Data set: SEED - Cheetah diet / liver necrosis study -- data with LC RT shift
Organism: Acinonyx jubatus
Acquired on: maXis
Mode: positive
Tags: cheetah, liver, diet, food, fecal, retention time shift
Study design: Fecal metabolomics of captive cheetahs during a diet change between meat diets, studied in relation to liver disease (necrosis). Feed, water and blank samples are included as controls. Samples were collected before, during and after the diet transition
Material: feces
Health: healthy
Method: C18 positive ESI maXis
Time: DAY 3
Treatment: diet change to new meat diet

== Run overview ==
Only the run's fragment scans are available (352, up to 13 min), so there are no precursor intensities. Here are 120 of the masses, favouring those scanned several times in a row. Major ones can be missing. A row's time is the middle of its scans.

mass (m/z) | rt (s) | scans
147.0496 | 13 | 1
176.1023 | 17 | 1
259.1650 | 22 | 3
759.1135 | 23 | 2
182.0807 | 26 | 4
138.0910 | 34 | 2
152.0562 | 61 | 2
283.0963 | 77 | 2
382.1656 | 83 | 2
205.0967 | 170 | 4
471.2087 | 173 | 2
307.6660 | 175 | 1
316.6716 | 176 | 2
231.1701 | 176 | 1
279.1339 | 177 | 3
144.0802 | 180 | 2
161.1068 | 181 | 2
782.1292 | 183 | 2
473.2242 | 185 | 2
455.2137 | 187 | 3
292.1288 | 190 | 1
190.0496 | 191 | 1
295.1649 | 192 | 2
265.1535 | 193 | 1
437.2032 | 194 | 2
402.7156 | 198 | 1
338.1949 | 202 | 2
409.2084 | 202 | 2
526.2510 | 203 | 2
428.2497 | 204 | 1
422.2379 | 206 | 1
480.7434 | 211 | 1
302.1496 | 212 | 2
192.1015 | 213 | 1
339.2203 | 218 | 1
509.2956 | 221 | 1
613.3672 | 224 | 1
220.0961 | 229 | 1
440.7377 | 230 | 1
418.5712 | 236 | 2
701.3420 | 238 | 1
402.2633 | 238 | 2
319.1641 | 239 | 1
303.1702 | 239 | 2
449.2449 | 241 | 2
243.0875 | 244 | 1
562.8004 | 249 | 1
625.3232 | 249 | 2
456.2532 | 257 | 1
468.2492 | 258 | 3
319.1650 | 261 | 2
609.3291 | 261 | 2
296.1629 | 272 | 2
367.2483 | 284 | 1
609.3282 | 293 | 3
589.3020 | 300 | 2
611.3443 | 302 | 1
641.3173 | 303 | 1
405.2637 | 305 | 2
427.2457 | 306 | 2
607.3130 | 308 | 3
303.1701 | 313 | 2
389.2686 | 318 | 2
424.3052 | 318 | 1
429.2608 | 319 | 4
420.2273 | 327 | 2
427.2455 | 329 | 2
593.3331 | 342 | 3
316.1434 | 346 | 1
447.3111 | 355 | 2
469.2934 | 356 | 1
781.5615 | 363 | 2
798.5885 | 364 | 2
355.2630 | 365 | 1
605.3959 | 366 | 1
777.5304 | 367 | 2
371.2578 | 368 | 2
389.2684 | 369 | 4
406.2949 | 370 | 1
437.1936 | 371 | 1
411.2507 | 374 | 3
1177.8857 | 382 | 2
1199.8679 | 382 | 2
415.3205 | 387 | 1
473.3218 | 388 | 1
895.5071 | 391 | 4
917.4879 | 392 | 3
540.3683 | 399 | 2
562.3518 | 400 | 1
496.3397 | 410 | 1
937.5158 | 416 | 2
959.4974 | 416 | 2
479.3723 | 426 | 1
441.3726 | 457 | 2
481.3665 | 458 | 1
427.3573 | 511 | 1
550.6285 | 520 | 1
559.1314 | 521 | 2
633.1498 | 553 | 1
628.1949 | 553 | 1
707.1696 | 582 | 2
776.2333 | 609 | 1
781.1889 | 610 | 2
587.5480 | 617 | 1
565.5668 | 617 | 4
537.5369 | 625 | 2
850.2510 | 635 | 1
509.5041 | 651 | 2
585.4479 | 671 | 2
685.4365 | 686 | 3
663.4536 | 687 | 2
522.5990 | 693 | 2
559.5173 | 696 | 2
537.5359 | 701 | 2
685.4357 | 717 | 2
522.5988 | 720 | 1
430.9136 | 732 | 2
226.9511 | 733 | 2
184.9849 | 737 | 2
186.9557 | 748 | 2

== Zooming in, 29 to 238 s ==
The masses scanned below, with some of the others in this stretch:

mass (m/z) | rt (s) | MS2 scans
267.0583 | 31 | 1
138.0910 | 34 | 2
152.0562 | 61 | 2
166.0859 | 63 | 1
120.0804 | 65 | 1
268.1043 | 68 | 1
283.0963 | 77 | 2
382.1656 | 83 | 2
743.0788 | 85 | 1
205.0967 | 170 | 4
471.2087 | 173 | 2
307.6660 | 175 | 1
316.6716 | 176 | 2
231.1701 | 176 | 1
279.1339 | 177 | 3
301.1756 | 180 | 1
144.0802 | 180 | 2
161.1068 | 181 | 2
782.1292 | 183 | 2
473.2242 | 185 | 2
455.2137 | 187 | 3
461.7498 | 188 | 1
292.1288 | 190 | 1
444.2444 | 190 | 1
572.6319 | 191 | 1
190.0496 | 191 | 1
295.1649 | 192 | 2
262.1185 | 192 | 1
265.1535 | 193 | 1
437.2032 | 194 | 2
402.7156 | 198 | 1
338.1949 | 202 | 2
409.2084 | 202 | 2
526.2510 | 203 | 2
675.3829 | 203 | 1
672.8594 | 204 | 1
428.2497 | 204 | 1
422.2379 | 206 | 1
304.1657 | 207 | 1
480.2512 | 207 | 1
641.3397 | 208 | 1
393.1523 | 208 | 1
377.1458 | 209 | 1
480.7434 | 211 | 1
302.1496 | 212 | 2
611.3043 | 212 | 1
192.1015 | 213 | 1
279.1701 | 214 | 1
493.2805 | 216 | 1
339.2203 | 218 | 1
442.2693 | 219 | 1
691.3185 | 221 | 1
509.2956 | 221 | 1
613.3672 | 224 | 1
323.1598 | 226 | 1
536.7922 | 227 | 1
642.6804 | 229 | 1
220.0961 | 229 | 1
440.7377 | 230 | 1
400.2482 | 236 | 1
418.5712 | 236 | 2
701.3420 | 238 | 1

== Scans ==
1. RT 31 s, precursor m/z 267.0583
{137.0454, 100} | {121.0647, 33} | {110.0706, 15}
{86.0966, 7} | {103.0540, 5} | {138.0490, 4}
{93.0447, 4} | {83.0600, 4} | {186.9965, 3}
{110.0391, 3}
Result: Low-mass fragments fit 137.0454 C5H5N4O+. No confident formula. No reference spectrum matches.

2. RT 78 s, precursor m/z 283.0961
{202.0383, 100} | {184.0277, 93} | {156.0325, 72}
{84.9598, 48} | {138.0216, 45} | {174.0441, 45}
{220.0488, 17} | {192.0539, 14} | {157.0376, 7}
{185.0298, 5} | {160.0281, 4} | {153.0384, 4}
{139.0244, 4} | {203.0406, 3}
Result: Reads as calcium adduct ion (CaC11H19N2O4+).

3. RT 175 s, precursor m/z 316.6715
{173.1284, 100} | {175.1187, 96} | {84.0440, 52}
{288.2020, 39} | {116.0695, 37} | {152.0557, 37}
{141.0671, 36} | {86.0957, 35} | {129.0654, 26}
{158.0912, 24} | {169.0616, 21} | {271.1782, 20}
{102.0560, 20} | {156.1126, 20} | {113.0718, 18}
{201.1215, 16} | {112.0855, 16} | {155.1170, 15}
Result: Low-mass fragments fit 116.0695 C5H10NO2+, 86.0957 C5H12N+, 84.0440 C4H6NO+. No confident formula. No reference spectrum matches.

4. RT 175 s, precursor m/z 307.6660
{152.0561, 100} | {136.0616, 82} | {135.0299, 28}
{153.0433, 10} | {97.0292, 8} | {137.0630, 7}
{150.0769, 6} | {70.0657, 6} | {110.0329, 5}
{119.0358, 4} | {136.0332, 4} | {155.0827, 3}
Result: Low-mass fragments fit 70.0657 C4H8N+. No confident formula. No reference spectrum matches.

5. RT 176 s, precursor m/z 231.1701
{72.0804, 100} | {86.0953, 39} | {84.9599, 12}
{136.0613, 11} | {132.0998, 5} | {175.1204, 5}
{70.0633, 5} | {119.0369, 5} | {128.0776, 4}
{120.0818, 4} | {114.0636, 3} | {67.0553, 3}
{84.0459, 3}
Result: [M+H]+ of C11H22N2O3; a weak lead is H-Ile-Val-OH, CCC(C)C(N)C(=O)NC(C(=O)O)C(C)C or something close to it. Likely class: Carboxylic acids and derivatives. A better scan would help confirm this.
Possible structures for C11H22N2O3 [M+H]+ (probability): 0.10 H-Ile-Val-OH, CCC(C)C(N)C(=O)NC(C(=O)O)C(C)C; 0.08 Leucylvaline, CC(C)CC(N)C(=O)NC(C(=O)O)C(C)C; 0.82 none of these
Peak assignments: 72.0804 C4H10N+; 86.0953 C5H12N+

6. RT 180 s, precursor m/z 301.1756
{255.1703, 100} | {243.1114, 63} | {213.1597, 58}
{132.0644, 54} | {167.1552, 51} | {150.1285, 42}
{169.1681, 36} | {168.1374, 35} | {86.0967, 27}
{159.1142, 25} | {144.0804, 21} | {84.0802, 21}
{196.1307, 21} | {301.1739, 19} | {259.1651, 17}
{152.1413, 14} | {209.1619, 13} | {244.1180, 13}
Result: Ion C14H25N2O5+, likely [M+H]+ of C14H24N2O5; structure open.
Possible structures for C14H24N2O5 [M+H]+ (probability): 0.17 CC(=O)NC(CCCCNC1(C(=O)O)CCCC1)C(=O)O (in silico); 0.83 none of these
Peak assignments: 84.0802 C5H10N+; 86.0967 C5H12N+; 132.0644 C5H10NO3+; 144.0804 C10H10N+; 168.1374 C10H18NO+; 213.1597 C11H21N2O2+ (loss of C3H4O3); 244.1180 C11H18NO5+ (loss of C3H7N); 255.1703 C13H23N2O3+ (loss of CH2O2); 259.1651 C12H23N2O4+ (loss of C2H2O); 301.1739 precursor

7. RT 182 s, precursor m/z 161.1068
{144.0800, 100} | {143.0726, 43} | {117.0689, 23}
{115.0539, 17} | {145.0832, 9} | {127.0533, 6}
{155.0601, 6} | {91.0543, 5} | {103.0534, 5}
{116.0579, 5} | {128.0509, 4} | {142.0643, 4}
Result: Likely Tryptamine, NCCc1c[nH]c2ccccc12 (C10H12N2, [M+H]+).
Possible structures for C10H12N2 [M+H]+ (probability): 0.83 Tryptamine, NCCc1c[nH]c2ccccc12; 0.17 none of these
Peak assignments: 91.0543 C7H7+ (loss of C3H6N2); 103.0534 C8H7+ (loss of C2H6N2); 115.0539 C9H7+ (loss of CH6N2); 117.0689 C9H9+ (loss of CH4N2); 143.0726 C10H9N+•; 144.0800 C10H10N+ (loss of NH3)

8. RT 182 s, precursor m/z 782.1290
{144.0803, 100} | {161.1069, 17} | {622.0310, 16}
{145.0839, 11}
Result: Low-mass fragments fit 161.1069 C10H13N2+, 144.0803 C10H10N+. No confident formula. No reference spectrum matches.

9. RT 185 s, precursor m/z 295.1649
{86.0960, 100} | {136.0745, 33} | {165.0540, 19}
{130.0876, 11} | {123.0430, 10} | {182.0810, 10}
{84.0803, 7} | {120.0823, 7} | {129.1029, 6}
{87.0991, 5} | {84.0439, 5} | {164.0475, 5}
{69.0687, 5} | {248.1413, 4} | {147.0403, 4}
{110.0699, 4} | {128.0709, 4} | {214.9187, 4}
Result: [M+H]+ of C15H22N2O4; a weak lead is H-Leu-Tyr-OH, CC(C)CC(N)C(=O)NC(Cc1ccc(O)cc1)C(=O)O or something close to it. Likely class: Carboxylic acids and derivatives.
Peak assignments: 69.0687 C5H9+; 84.0439 C4H6NO+; 84.0803 C5H10N+; 86.0960 C5H12N+; 123.0430 C7H7O2+; 136.0745 C8H10NO+; 165.0540 C9H9O3+; 182.0810 C9H12NO3+

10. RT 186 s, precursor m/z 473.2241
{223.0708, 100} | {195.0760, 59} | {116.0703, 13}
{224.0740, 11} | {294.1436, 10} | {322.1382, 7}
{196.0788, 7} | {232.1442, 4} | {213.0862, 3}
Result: Best ion formula, uncertain: C20H33N4O9+. Another ion of the same compound would help confirm this.
Peak assignments: 116.0703 C5H10NO2+; 195.0760 C9H11N2O3+; 223.0708 C10H11N2O4+; 294.1436 C14H20N3O4+; 322.1382 C15H20N3O5+

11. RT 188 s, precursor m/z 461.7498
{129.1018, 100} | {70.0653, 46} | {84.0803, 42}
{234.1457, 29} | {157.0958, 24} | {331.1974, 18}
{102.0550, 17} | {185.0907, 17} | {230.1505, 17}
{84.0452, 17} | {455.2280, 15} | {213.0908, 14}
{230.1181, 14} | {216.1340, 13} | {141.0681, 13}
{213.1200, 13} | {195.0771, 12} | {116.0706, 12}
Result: Low-mass fragments fit 129.1018 C6H13N2O+, 116.0706 C5H10NO2+, 102.0550 C4H8NO2+, 84.0803 C5H10N+, 70.0653 C4H8N+. No confident formula. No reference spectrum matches.

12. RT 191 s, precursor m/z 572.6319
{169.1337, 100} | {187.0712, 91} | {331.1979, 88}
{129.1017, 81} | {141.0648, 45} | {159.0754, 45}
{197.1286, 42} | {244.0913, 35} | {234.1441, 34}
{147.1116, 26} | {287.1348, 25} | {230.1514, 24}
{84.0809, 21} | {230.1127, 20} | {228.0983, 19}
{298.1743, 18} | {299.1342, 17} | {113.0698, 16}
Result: Low-mass fragments fit 169.1337 C9H17N2O+, 159.0754 C6H11N2O3+, 147.1116 C6H15N2O2+, 141.0648 C6H9N2O2+, 113.0698 C5H9N2O+, 84.0809 C5H10N+. No confident formula. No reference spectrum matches.

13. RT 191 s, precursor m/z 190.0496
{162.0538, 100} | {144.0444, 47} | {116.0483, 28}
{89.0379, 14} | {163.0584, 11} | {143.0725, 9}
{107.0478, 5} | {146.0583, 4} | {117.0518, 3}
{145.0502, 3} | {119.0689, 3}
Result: Likely Kynurenic acid, O=C(O)c1cc(=O)c2ccccc2[nH]1 (C10H7NO3, [M+H]+). Likely class: Quinolines and derivatives.
Possible structures for C10H7NO3 [M+H]+ (probability): 0.78 Kynurenic acid, O=C(O)c1cc(=O)c2ccccc2[nH]1; 0.05 8-hydroxy-2-quinolinecarboxylic acid, O=C(O)c1ccc2cccc(O)c2n1; 0.17 none of these
Peak assignments: 89.0379 C7H5+; 116.0483 C8H6N+ (loss of C2H2O3); 144.0444 C9H6NO+ (loss of CH2O2); 162.0538 C9H8NO2+ (loss of CO)

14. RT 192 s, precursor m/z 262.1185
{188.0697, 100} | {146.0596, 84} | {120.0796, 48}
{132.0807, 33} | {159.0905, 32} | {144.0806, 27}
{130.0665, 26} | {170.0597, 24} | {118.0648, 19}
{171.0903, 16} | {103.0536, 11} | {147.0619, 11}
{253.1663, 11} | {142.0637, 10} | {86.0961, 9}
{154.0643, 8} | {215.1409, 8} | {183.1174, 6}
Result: [M+H]+ of C13H15N3O3; a weak lead is Glycyl-tryptophan, NCC(=O)NC(Cc1c[nH]c2ccccc12)C(=O)O or something close to it. Likely class: Carboxylic acids and derivatives.
Possible structures for C13H15N3O3 [M+H]+ (probability): 0.49 Glycyl-tryptophan, NCC(=O)NC(Cc1c[nH]c2ccccc12)C(=O)O; 0.51 none of these
Peak assignments: 86.0961 C5H12N+; 103.0536 C8H7+; 118.0648 C8H8N+; 120.0796 C8H10N+; 132.0807 C9H10N+; 144.0806 C10H10N+; 146.0596 C9H8NO+; 154.0643 C11H8N+; 159.0905 C10H11N2+; 170.0597 C11H8NO+ (loss of C2H8N2O2); 171.0903 C11H11N2+ (loss of C2H5NO3); 188.0697 C11H10NO2+ (loss of C2H6N2O)

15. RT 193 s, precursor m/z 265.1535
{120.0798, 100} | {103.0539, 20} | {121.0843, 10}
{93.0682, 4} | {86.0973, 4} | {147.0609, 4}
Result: Likely Phenylalanylvaline, CC(C)C(NC(=O)C(N)Cc1ccccc1)C(=O)O or a close isomer (C14H20N2O3, [M+H]+). Likely class: Carboxylic acids and derivatives.
Peak assignments: 103.0539 C8H7+; 120.0798 C8H10N+

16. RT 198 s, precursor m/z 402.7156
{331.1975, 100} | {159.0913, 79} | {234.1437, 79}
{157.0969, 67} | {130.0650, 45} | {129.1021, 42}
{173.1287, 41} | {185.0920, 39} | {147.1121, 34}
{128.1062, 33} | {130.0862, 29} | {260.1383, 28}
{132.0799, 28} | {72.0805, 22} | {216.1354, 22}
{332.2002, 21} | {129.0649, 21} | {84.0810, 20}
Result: Low-mass fragments fit 159.0913 C10H11N2+, 157.0969 C7H13N2O2+, 147.1121 C6H15N2O2+, 132.0799 C9H10N+, 130.0862 C6H12NO2+, 130.0650 C9H8N+, 129.1021 C6H13N2O+, 129.0649 C5H9N2O2+, 84.0810 C5H10N+, 72.0805 C4H10N+. No confident formula. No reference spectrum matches.

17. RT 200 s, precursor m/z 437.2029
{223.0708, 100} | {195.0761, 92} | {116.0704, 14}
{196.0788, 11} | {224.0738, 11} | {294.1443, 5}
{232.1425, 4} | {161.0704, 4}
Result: Best ion formula, uncertain: C20H29N4O7+.
Peak assignments: 116.0704 C5H10NO2+; 195.0761 C9H11N2O3+; 223.0708 C10H11N2O4+; 294.1443 C14H20N3O4+

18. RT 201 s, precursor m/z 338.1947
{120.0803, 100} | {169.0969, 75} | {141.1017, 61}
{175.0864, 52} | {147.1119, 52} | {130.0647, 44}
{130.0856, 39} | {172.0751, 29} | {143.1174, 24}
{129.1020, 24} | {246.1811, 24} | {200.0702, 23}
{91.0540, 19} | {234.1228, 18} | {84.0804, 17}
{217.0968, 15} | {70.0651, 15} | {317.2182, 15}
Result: Low-mass fragments fit 147.1119 C6H15N2O2+, 143.1174 C7H15N2O+, 130.0647 C9H8N+, 129.1020 C6H13N2O+, 120.0803 C8H10N+, 91.0540 C7H7+, 84.0804 C5H10N+, 70.0651 C4H8N+. No confident formula. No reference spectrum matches.

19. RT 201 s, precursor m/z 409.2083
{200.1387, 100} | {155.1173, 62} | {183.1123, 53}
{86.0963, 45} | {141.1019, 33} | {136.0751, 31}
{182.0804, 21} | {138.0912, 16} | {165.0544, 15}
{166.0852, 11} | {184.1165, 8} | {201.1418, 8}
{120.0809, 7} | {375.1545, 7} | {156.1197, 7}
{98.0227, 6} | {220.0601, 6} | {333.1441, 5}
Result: [M+H]+ of C19H28N4O6; a weak lead is Asn-Leu-Tyr, CC(C)CC(NC(=O)C(N)CC(N)=O)C(=O)NC(Cc1ccc(O)cc1)C(=O)O or something close to it. Likely class: Polypeptides.
Possible structures for C19H28N4O6 [M+H]+ (probability): 0.42 Asn-Leu-Tyr, CC(C)CC(NC(=O)C(N)CC(N)=O)C(=O)NC(Cc1ccc(O)cc1)C(=O)O; 0.10 Asn-Ile-Tyr, CCC(C)C(NC(=O)C(N)CC(N)=O)C(=O)NC(Cc1ccc(O)cc1)C(=O)O; 0.48 none of these
Peak assignments: 86.0963 C5H12N+; 98.0227 C4H4NO2+; 120.0809 C8H10N+; 136.0751 C8H10NO+; 138.0912 C8H12NO+; 141.1019 C7H13N2O+; 155.1173 C8H15N2O+; 165.0544 C9H9O3+; 166.0852 C9H12NO2+; 182.0804 C9H12NO3+; 183.1123 C9H15N2O2+; 200.1387 C9H18N3O2+; 220.0601 C11H10NO4+; 333.1441 C17H21N2O5+ (loss of C2H8N2O)

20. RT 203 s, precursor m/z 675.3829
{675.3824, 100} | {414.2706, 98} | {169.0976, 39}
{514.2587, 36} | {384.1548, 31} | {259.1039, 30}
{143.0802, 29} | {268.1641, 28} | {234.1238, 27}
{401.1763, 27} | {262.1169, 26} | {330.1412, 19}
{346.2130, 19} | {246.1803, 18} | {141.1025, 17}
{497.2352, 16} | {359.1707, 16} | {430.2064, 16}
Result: Ion C32H51N8O8+, likely [M+H]+ of C32H50N8O8; structure open. A better scan would help confirm this.
Possible structures for C32H50N8O8 [M+H]+ (probability): 0.15 CC(NC(=O)C1CCCN1C(=O)C(Cc1ccccc1)NC(=O)C(N)CC(N)=O)C(=O)NC(C(=O)NC(CCCCN)C(=O)O)C(C)C (in silico); 0.85 none of these
Peak assignments: 141.1025 C7H13N2O+; 169.0976 C8H13N2O2+; 234.1238 C12H16N3O2+; 246.1803 C11H24N3O3+; 262.1169 C13H16N3O3+; 268.1641 C13H22N3O3+; 384.1548 C20H22N3O5+; 401.1763 C15H25N6O7+; 414.2706 C19H36N5O5+; 430.2064 C21H28N5O5+; 497.2352 C21H33N6O8+; 514.2587 C21H36N7O8+; 675.3824 precursor

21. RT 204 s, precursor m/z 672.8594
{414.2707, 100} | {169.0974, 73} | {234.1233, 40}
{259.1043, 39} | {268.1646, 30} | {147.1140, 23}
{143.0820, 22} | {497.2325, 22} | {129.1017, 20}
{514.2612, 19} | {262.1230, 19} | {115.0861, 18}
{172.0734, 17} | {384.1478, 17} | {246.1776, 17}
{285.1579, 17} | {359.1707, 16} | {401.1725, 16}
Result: Low-mass fragments fit 115.0861 C5H11N2O+. No confident formula. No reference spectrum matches.

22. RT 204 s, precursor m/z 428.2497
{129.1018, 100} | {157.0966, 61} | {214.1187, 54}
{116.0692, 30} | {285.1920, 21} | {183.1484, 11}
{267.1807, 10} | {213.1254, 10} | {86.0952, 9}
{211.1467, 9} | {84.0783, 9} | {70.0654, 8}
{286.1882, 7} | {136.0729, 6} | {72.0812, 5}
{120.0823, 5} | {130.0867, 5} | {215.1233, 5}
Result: [M+H]+ of C19H33N5O6; a weak lead is CC(C)C(NC(=O)CN)C(=O)NCC(=O)NC(C(=O)N1CCCC1C(=O)O)C(C)C or something close to it. Likely class: Polypeptides.
Peak assignments: 70.0654 C4H8N+; 72.0812 C4H10N+; 129.1018 C6H13N2O+; 130.0867 C6H12NO2+; 157.0966 C7H13N2O2+; 183.1484 C10H19N2O+; 211.1467 C16H19+; 214.1187 C9H16N3O3+; 285.1920 C13H25N4O3+

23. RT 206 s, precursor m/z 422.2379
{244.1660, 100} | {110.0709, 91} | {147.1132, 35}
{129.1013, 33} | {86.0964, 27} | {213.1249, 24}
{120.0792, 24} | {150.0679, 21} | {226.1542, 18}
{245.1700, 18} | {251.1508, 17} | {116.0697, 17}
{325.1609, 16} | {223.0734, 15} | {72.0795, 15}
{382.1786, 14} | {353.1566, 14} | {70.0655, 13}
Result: Low-mass fragments fit 116.0697 C5H10NO2+, 110.0709 C5H8N3+, 86.0964 C5H12N+, 70.0655 C4H8N+. No confident formula. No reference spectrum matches.

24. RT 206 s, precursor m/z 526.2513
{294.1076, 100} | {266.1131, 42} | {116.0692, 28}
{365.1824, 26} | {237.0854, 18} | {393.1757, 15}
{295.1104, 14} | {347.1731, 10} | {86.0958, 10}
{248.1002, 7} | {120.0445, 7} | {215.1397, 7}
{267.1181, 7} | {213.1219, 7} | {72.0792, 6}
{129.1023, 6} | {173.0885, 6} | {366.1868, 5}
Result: Low-mass fragments fit 129.1023 C6H13N2O+, 86.0958 C5H12N+. No confident formula. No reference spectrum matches.

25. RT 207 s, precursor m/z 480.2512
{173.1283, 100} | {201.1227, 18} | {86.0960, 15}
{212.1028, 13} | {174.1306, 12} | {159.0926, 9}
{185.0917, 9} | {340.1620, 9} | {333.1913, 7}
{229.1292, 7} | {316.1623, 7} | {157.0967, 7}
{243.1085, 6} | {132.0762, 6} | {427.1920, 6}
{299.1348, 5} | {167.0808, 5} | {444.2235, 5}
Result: Low-mass fragments fit 157.0967 C7H13N2O2+, 86.0960 C5H12N+. No confident formula. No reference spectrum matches.

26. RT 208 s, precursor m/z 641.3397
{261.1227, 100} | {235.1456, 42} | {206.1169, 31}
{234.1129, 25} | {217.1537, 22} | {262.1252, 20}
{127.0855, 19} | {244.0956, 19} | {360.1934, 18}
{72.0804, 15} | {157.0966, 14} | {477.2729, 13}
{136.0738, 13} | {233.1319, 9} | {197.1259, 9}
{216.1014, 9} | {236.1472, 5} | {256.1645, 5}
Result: Low-mass fragments fit 157.0966 C7H13N2O2+, 72.0804 C4H10N+. No confident formula. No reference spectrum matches.

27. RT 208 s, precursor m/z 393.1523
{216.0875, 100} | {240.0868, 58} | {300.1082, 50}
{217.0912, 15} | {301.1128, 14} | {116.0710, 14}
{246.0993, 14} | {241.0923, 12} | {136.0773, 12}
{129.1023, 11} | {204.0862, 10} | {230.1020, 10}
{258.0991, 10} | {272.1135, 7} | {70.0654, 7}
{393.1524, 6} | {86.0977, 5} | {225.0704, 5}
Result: Tentatively COC(=O)NC(C(=O)OC)C(O)Cc1c(C)nc2n(C)c3nc[nH]c3c(=O)n12 (C16H20N6O6, [M+H]+).
Possible structures for C16H20N6O6 [M+H]+ (probability): 0.62 COC(=O)NC(C(=O)OC)C(O)Cc1c(C)nc2n(C)c3nc[nH]c3c(=O)n12; 0.03 COC(=O)NC(CC(O)c1c(C)nc2n(C)c3nc[nH]c3c(=O)n12)C(=O)OC (in silico); 0.35 none of these
Peak assignments: 70.0654 C4H8N+; 116.0710 C5H10NO2+; 129.1023 C6H13N2O+; 204.0862 C8H14NO5+; 216.0875 C10H10N5O+; 246.0993 C13H14N2O3+•; 272.1135 C13H14N5O2+; 300.1082 C14H14N5O3+ (loss of C2H7NO3); 393.1524 precursor

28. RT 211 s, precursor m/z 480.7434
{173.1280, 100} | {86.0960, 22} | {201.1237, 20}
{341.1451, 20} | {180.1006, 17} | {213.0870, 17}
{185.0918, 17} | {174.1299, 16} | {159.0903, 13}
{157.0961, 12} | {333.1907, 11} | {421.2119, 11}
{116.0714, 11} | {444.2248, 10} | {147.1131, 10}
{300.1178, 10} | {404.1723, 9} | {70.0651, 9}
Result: Low-mass fragments fit 173.1280 C8H17N2O2+, 86.0960 C5H12N+, 70.0651 C4H8N+. No confident formula. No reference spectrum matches.

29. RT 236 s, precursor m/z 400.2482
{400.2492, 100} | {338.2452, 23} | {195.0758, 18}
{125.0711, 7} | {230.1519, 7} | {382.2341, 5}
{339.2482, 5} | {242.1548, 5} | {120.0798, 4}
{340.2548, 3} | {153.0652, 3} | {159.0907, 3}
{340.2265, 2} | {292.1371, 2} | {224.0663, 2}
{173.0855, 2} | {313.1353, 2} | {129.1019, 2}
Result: Low-mass fragments fit 159.0907 C10H11N2+, 129.1019 C6H13N2O+, 125.0711 C6H9N2O+, 120.0798 C8H10N+. No confident formula. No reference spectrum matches.

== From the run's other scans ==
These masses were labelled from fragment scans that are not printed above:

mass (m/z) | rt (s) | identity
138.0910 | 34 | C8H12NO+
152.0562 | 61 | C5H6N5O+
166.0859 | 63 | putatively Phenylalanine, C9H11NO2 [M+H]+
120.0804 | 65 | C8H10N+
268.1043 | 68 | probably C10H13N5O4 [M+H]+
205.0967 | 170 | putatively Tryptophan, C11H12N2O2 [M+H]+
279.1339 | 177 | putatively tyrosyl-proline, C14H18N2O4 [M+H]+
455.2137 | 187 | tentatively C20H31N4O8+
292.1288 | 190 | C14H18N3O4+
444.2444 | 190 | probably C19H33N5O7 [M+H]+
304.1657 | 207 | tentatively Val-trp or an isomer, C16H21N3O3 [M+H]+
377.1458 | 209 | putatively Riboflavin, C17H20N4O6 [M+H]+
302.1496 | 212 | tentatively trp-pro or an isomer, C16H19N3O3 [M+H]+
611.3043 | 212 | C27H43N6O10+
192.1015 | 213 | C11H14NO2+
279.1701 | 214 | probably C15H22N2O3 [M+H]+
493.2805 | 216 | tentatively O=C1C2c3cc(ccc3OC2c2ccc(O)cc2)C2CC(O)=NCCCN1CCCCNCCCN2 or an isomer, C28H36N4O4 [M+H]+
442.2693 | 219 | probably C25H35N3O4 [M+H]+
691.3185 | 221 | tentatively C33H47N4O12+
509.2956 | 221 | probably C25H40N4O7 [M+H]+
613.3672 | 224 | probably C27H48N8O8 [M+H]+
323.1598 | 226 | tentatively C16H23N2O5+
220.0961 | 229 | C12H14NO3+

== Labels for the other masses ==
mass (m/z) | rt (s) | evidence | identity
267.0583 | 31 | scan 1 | not assigned
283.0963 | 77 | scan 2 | probably a calcium adduct ion
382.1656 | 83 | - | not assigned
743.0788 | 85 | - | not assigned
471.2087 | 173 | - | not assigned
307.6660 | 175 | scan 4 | not assigned
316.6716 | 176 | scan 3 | not assigned
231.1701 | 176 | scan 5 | tentatively H-Ile-Val-OH or an isomer, C11H22N2O3 [M+H]+
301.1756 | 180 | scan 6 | probably C14H24N2O5 [M+H]+
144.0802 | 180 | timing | probably [M+H-NH3]+ of the molecule that gives 161.1068 (likely Tryptamine)
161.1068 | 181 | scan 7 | likely Tryptamine, C10H12N2 [M+H]+
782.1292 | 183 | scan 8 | not assigned
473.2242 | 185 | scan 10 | tentatively C20H33N4O9+
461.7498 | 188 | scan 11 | not assigned
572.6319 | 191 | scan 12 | not assigned
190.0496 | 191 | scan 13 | likely Kynurenic acid, C10H7NO3 [M+H]+
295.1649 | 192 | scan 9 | tentatively H-Leu-Tyr-OH or an isomer, C15H22N2O4 [M+H]+
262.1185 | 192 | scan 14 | tentatively Glycyl-tryptophan or an isomer, C13H15N3O3 [M+H]+
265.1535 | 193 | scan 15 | likely Phenylalanylvaline or an isomer, C14H20N2O3 [M+H]+
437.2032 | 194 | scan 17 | tentatively C20H29N4O7+
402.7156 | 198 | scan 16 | not assigned
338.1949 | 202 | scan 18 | not assigned
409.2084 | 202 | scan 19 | tentatively Asn-Leu-Tyr or an isomer, C19H28N4O6 [M+H]+
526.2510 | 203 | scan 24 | not assigned
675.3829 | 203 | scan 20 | probably C32H50N8O8 [M+H]+
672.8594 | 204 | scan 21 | not assigned
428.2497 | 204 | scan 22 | tentatively CC(C)C(NC(=O)CN)C(=O)NCC(=O)NC(C(=O)N1CCCC1C(=O)O)C(C)C or an isomer, C19H33N5O6 [M+H]+
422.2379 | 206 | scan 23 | not assigned
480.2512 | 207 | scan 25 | not assigned
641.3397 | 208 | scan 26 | not assigned
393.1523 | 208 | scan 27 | tentatively COC(=O)NC(C(=O)OC)C(O)Cc1c(C)nc2n(C)c3nc[nH]c3c(=O)n12, C16H20N6O6 [M+H]+
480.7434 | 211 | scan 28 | not assigned
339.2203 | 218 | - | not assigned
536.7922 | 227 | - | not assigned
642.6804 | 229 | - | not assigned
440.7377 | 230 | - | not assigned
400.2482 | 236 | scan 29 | not assigned
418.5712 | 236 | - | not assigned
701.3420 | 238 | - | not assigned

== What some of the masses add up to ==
- At 181 s, 2 masses probably come from one molecule, likely Tryptamine (C10H12N2): 161.1068 [M+H]+ and 144.0802 [M+H-NH3]+.